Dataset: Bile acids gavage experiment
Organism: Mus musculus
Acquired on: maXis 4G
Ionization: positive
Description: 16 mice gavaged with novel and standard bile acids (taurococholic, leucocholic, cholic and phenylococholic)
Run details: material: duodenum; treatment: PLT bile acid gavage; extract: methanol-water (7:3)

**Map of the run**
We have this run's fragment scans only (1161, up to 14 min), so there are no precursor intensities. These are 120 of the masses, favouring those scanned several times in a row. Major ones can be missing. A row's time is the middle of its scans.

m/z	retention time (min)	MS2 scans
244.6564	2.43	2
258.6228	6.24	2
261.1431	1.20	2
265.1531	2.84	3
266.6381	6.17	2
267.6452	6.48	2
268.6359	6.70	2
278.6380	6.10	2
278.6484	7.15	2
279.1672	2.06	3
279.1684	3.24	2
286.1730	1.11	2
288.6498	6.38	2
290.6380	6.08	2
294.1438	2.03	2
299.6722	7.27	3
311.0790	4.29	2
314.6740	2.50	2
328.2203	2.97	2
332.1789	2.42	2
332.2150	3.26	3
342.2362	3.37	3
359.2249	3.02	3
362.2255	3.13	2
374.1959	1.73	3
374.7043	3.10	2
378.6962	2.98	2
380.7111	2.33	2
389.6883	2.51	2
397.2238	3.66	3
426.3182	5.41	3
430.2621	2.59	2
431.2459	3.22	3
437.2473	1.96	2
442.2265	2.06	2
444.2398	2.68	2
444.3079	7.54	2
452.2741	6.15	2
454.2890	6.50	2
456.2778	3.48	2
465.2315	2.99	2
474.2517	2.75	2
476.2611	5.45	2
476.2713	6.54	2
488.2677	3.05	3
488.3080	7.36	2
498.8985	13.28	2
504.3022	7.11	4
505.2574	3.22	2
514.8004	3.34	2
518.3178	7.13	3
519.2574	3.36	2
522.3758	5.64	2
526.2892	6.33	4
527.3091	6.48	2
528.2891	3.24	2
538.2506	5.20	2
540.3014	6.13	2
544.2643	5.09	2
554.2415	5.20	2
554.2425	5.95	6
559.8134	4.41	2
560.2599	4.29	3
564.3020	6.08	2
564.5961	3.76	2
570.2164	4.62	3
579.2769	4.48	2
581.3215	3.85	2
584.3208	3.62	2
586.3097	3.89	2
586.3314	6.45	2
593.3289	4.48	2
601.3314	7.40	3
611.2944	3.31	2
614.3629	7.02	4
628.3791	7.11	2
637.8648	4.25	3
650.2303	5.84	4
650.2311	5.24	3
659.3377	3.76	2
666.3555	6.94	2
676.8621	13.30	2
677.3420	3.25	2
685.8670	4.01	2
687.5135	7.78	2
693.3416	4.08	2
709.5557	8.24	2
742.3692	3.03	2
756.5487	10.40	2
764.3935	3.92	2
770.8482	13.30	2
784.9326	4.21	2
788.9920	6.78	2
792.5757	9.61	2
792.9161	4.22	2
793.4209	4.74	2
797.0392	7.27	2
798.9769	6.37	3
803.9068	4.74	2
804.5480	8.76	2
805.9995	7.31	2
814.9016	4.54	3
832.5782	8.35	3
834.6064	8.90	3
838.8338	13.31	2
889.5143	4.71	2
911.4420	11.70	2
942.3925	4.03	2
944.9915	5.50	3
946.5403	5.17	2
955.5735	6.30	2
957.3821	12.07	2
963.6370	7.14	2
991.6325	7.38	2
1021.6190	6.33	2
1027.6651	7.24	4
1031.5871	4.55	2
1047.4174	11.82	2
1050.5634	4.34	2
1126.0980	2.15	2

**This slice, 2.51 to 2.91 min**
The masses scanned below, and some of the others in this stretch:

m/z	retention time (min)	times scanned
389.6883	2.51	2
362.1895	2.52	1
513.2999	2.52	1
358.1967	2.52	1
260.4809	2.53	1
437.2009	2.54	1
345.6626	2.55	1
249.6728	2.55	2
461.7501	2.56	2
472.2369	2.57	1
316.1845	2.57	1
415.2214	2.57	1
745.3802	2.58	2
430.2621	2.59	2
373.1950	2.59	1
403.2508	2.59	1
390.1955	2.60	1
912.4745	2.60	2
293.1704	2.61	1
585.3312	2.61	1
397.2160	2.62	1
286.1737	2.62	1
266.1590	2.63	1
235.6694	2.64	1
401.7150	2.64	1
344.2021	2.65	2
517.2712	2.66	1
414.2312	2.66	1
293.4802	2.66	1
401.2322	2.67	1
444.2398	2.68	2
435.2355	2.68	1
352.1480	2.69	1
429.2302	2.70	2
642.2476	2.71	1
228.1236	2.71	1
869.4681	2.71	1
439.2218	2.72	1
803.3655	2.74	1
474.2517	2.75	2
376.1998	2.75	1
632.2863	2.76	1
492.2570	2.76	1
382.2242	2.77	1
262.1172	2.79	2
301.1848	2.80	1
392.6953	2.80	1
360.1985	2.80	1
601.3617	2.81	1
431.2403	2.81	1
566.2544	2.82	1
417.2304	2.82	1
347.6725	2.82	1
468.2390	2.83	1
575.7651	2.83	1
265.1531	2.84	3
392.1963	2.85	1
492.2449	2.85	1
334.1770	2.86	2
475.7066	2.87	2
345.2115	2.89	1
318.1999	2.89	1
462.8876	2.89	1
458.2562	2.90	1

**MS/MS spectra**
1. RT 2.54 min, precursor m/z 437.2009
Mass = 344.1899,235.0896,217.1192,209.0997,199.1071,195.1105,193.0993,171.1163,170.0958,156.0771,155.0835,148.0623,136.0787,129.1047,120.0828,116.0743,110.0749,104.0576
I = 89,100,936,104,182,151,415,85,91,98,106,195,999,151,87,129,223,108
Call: Low-mass fragments fit 171.1163 C13H15+, 156.0771 C6H10N3O2+.

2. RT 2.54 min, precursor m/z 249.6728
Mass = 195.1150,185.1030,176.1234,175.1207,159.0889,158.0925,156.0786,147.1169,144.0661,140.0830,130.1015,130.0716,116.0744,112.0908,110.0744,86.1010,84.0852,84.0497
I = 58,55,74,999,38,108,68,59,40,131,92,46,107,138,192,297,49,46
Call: No annotation.

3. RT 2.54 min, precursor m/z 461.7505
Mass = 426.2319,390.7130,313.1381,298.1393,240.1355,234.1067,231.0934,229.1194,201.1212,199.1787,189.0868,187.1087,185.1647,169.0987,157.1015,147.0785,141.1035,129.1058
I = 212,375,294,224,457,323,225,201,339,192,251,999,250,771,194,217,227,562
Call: Low-mass fragments fit 157.1015 C12H13+.

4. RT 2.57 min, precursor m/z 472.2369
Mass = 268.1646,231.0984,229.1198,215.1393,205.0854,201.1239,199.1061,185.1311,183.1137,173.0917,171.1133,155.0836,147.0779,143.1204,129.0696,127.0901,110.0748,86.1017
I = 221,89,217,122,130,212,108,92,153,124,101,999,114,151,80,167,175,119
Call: Low-mass fragments fit 173.0917 C7H13N2O3+, 171.1133 C8H15N2O2+, 129.0696 C10H9+.

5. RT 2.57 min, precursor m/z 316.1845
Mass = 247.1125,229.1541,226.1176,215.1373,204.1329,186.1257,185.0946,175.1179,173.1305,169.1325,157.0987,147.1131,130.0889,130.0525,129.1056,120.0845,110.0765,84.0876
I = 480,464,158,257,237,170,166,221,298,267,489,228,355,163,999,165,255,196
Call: Ion formula probably C14H26N3O5+. A better scan would help confirm this. Some main peaks are unassigned, so the spectrum may be mixed.

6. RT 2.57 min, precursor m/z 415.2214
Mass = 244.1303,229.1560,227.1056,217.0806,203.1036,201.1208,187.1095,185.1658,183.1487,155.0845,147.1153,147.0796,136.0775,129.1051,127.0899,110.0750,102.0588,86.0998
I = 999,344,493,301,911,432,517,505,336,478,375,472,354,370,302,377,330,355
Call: Not annotated.

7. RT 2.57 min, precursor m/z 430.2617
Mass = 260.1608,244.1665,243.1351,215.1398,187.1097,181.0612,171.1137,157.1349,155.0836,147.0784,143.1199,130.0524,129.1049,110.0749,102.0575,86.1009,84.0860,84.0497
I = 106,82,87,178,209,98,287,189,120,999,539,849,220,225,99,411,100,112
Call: Ion C19H36N5O6+, likely [M+H]+ of C19H35N5O6; structure open.
Peak formulas, by exact mass: 130.0524 = C8H6N2+•; 147.0784 = C8H9N3+•; 171.1137 = C8H15N2O2+; 181.0612 = C8H9N2O3+; 187.1097 = C11H13N3+•; 215.1398 = C10H19N2O3+; 243.1351 = C11H19N2O4+; 244.1665 = C11H22N3O3+; 260.1608 = C11H22N3O4+

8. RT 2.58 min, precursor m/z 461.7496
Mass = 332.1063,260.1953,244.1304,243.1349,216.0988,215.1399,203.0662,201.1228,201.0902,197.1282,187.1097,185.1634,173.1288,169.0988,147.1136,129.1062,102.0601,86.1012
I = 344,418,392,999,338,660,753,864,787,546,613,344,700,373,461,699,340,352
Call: Low-mass fragments fit 173.1288 C8H17N2O2+.

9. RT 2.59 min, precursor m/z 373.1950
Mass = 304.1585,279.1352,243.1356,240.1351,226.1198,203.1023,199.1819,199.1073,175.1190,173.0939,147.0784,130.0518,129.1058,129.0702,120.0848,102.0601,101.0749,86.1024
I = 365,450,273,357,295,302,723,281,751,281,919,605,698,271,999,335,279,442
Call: Low-mass fragments fit 129.0702 C10H9+.

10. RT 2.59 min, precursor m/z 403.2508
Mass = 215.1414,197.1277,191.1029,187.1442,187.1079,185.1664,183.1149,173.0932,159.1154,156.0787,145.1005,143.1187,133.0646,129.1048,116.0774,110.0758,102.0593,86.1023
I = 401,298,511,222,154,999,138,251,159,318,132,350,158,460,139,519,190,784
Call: Ion formula probably C18H35N4O6+. A better scan would help confirm this.

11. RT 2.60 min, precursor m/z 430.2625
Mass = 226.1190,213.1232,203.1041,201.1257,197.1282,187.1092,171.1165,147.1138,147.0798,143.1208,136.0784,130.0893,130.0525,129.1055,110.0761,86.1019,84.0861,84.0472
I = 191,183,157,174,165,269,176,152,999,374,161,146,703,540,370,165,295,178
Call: Ion C19H36N5O6+, likely [M+H]+ of C19H35N5O6; structure open. A better scan would help confirm this.
Peak formulas, by exact mass: 130.0525 = C8H6N2+•; 147.0798 = C10H11O+; 147.1138 = C6H15N2O2+; 171.1165 = C13H15+; 197.1282 = C10H17N2O2+; 201.1257 = C12H15N3+•; 213.1232 = C10H17N2O3+; 226.1190 = C10H16N3O3+

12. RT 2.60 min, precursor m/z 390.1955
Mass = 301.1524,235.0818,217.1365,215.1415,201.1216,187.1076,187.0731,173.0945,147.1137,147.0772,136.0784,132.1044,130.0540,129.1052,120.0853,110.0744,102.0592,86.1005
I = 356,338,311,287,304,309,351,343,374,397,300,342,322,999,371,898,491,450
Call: Low-mass fragments fit 147.0772 C5H11N2O3+.

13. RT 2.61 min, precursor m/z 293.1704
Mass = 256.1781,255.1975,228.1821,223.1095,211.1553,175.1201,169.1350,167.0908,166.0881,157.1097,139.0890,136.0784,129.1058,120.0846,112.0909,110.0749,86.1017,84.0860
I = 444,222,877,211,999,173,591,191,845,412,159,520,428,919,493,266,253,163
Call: No annotation.

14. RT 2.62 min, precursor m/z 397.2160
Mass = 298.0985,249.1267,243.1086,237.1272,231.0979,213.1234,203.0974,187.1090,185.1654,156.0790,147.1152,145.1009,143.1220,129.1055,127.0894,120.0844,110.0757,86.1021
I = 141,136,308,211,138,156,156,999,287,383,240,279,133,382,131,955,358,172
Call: Low-mass fragments fit 145.1009 C11H13+.

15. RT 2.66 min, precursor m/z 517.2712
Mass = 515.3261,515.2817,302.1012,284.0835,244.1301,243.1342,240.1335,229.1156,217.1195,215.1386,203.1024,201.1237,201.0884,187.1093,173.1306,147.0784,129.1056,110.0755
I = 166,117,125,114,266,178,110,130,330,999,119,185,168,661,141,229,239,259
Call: No confident match or formula.

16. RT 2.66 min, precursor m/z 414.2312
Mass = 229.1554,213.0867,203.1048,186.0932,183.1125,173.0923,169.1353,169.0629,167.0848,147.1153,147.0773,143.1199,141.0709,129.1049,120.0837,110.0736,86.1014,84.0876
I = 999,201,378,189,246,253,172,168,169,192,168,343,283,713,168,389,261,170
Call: Ion formula probably C18H32N5O6+. A better scan would help confirm this.
Peak formulas, by exact mass: 141.0709 = C11H9+; 147.0773 = C5H11N2O3+; 167.0848 = C13H11+; 169.0629 = C10H7N3+•; 173.0923 = C7H13N2O3+; 183.1125 = C9H15N2O2+; 203.1048 = C11H13N3O+•; 213.0867 = C9H13N2O4+; 229.1554 = C11H21N2O3+

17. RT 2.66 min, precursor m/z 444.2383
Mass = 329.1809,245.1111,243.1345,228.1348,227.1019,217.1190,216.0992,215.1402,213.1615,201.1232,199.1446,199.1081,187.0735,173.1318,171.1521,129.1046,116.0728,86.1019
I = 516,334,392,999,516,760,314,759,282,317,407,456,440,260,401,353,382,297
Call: No confident match or formula.

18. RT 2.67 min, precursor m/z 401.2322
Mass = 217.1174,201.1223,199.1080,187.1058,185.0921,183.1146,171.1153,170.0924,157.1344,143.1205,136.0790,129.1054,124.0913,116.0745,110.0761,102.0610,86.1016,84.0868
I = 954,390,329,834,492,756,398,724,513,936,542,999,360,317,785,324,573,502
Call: Low-mass fragments fit 170.0924 C7H12N3O2+.

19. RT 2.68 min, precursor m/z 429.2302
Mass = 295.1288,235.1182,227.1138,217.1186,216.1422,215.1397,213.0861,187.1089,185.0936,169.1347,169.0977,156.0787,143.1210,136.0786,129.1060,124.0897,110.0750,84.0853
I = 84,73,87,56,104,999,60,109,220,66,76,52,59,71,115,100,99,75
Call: Ion formula probably C19H33N4O7+. A better scan would help confirm this.
Peak formulas, by exact mass: 169.0977 = C8H13N2O2+; 169.1347 = C9H17N2O+; 187.1089 = C8H15N2O3+; 215.1397 = C10H19N2O3+; 217.1186 = C9H17N2O4+; 227.1138 = C9H15N4O3+; 235.1182 = C10H19O6+; 295.1288 = C14H19N2O5+

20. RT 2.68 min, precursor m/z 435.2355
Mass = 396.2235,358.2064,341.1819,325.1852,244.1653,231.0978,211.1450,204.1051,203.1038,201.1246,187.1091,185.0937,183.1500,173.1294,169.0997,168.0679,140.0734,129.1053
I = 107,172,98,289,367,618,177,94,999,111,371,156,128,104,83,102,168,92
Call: Probably not a sample metabolite as such: magnesium adduct ion, MgC15H38N3O8Na+.

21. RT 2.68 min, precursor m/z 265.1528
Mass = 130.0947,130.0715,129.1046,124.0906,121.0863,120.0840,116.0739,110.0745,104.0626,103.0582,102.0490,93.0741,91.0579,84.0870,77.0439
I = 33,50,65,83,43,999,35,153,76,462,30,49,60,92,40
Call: Composition C14H21N2O3+; not identified further. A better scan would help confirm this. Some main peaks are unassigned, so the spectrum may be mixed.

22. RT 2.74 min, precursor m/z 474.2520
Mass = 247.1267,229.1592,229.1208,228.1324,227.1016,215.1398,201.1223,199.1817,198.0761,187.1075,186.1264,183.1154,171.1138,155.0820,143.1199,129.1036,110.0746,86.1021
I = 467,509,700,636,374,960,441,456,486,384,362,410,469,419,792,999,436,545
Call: Low-mass fragments fit 155.0820 C7H11N2O2+.

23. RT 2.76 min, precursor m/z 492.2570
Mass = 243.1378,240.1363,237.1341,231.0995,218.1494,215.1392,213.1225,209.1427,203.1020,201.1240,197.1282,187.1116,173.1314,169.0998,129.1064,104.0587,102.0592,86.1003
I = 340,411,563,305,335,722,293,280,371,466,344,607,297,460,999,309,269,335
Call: Unassigned.

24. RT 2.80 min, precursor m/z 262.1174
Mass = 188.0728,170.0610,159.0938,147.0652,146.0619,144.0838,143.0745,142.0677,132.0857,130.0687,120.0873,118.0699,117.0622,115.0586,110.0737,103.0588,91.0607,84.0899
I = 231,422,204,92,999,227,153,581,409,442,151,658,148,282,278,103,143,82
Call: Composition C13H16N3O3+; not identified further. A better scan would help confirm this. Some main peaks are unassigned, so the spectrum may be mixed.

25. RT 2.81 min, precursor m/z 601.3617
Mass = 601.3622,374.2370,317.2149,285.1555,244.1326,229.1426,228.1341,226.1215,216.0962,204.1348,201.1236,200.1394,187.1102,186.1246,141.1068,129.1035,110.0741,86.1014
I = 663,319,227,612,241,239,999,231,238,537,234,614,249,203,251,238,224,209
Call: No confident match or formula.

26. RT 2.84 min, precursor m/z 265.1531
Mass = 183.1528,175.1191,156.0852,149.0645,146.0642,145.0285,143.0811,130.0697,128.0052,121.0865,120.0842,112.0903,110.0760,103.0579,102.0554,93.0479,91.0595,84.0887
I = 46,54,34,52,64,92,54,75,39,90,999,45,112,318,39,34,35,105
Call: Ion C14H21N2O3+, likely [M+H]+ of C14H20N2O3; structure open. Some main peaks are unassigned, so the spectrum may be mixed.

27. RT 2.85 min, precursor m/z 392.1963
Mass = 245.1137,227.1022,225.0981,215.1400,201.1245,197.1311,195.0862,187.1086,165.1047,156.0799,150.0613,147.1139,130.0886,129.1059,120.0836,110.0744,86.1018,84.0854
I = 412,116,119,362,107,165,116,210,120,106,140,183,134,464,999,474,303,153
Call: No annotation.

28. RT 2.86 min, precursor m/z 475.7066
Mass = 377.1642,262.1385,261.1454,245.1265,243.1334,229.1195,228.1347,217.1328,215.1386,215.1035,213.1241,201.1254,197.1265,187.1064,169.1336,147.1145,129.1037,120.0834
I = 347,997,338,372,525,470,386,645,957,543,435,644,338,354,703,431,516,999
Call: Low-mass fragments fit 169.1336 C9H17N2O+.

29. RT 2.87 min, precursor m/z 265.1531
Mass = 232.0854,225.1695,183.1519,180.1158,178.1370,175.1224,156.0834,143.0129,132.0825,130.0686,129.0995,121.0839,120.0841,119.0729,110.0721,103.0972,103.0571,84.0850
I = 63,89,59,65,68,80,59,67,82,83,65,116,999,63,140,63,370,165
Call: Ion C14H21N2O3+, likely [M+H]+ of C14H20N2O3; structure open. Some main peaks are unassigned, so the spectrum may be mixed.

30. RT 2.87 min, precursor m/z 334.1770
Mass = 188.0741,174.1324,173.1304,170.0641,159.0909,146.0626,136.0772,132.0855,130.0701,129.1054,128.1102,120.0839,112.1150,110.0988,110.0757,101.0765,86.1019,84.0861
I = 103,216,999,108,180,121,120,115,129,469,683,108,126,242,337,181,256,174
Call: Ion formula probably C14H28N3O4S+. A better scan would help confirm this. Some main peaks are unassigned, so the spectrum may be mixed.

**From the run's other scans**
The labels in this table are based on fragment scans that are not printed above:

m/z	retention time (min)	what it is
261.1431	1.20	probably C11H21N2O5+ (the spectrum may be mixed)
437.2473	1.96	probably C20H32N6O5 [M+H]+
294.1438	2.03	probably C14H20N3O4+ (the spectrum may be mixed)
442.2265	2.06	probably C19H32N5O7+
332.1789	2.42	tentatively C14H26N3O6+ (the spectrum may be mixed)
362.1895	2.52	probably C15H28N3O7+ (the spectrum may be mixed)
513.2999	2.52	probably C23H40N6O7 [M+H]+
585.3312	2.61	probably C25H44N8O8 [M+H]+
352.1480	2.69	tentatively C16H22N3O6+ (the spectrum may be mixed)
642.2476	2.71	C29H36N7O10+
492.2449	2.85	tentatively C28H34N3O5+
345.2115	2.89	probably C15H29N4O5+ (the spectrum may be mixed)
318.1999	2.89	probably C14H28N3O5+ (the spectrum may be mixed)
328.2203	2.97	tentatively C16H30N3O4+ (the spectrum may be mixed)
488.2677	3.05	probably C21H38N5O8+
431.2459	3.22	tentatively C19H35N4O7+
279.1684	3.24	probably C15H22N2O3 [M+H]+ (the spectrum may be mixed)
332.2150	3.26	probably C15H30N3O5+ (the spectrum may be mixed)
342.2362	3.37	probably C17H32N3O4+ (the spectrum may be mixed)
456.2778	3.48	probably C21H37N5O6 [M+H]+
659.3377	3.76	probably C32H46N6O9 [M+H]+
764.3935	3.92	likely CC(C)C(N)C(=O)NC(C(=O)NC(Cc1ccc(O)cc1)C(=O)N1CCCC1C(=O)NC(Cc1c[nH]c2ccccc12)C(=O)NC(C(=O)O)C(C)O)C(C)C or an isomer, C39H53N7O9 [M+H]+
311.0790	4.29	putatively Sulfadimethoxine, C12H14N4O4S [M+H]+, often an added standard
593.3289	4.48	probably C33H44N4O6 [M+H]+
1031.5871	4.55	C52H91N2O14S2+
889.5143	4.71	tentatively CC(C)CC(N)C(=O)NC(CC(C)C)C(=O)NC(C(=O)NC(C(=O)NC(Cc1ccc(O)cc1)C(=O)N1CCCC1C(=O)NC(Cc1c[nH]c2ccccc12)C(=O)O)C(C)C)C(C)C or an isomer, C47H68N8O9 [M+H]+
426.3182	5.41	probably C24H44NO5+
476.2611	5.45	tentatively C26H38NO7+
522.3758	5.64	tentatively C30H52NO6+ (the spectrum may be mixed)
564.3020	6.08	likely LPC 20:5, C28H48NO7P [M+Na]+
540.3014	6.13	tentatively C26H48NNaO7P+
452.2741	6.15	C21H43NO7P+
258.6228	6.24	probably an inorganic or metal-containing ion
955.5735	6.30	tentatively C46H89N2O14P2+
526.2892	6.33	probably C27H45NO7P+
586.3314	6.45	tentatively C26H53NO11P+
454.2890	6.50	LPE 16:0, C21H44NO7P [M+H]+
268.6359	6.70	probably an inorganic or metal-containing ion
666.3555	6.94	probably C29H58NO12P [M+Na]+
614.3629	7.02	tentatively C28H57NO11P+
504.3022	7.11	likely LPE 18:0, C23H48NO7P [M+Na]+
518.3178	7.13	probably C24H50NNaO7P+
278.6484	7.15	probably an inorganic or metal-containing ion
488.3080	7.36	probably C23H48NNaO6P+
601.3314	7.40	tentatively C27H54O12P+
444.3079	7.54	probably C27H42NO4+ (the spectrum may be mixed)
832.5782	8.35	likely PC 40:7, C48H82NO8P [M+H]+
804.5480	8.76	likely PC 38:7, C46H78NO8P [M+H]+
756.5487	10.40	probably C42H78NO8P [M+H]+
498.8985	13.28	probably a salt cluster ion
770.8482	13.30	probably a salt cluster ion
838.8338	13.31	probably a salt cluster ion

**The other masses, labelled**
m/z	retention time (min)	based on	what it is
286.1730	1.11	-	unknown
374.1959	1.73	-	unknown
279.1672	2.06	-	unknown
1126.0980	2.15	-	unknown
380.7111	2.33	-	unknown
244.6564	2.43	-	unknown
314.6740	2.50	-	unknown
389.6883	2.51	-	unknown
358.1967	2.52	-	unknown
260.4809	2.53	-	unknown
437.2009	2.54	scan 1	unknown
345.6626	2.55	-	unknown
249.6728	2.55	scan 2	unknown
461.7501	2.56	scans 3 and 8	unknown
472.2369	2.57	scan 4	unknown
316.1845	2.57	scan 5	tentatively C14H26N3O5+ (the spectrum may be mixed)
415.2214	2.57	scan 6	unknown
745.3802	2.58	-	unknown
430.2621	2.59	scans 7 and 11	probably C19H35N5O6 [M+H]+
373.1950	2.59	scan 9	unknown
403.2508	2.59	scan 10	tentatively C18H35N4O6+
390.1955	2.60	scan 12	unknown
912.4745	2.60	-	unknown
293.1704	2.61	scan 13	unknown
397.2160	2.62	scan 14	unknown
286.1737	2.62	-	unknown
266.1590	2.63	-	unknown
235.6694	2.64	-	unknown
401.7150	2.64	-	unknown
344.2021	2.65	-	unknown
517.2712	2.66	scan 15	unknown
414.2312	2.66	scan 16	tentatively C18H32N5O6+
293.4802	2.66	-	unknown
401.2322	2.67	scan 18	unknown
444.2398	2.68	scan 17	unknown
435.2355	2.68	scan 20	probably a magnesium adduct ion
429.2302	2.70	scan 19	tentatively C19H33N4O7+
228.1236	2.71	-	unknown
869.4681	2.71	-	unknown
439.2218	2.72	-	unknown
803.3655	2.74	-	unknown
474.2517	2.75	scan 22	unknown
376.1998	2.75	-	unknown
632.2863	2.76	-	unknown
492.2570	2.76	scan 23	unknown
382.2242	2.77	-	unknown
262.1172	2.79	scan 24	probably C13H16N3O3+ (the spectrum may be mixed)
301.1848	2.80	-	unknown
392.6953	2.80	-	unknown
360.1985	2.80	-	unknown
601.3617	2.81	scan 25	unknown
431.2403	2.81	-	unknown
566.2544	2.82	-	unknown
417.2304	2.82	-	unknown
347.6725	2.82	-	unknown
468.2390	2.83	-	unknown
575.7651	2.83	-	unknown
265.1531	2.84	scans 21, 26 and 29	probably C14H20N2O3 [M+H]+ (the spectrum may be mixed)
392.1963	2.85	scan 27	unknown
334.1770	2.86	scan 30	tentatively C14H28N3O4S+ (the spectrum may be mixed)
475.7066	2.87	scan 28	unknown
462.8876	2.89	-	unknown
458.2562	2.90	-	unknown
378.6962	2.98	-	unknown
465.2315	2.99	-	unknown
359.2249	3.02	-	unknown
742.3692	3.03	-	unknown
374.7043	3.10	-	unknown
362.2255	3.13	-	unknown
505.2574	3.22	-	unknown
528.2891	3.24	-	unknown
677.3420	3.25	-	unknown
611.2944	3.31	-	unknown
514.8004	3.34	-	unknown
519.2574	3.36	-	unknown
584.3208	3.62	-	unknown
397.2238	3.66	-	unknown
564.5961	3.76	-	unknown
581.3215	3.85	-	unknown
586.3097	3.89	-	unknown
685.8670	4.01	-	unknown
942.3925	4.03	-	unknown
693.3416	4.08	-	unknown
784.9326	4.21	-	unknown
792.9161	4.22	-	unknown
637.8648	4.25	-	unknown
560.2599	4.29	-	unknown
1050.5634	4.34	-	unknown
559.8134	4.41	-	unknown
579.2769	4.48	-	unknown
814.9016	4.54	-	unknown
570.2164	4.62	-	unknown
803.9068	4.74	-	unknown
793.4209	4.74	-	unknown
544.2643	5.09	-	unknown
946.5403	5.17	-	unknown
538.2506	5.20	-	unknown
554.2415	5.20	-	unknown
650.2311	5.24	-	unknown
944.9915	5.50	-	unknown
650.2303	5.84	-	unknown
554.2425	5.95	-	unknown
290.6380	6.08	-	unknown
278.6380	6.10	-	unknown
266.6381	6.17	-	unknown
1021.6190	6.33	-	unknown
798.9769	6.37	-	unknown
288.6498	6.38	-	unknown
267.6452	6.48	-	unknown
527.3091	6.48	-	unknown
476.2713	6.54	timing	probably [M+Na]+ of the molecule that gives 454.2890 (LPE 16:0)
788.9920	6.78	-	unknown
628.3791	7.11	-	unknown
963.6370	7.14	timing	probably [2M+H]+ of the molecule that gives 504.3022 (likely LPE 18:0)
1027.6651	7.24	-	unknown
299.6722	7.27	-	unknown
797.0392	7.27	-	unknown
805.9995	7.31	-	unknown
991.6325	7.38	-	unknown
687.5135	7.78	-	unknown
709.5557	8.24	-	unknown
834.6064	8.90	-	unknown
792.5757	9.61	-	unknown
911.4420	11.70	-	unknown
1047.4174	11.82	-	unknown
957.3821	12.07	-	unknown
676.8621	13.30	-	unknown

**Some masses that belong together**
- At 6.50 min, 2 masses probably come from one molecule, LPE 16:0 (C21H44NO7P): 454.2890 [M+H]+ and 476.2713 [M+Na]+.
- At 7.11 min, 2 masses probably come from one molecule, likely LPE 18:0 (C23H48NO7P): 504.3022 [M+Na]+ and 963.6370 [2M+H]+.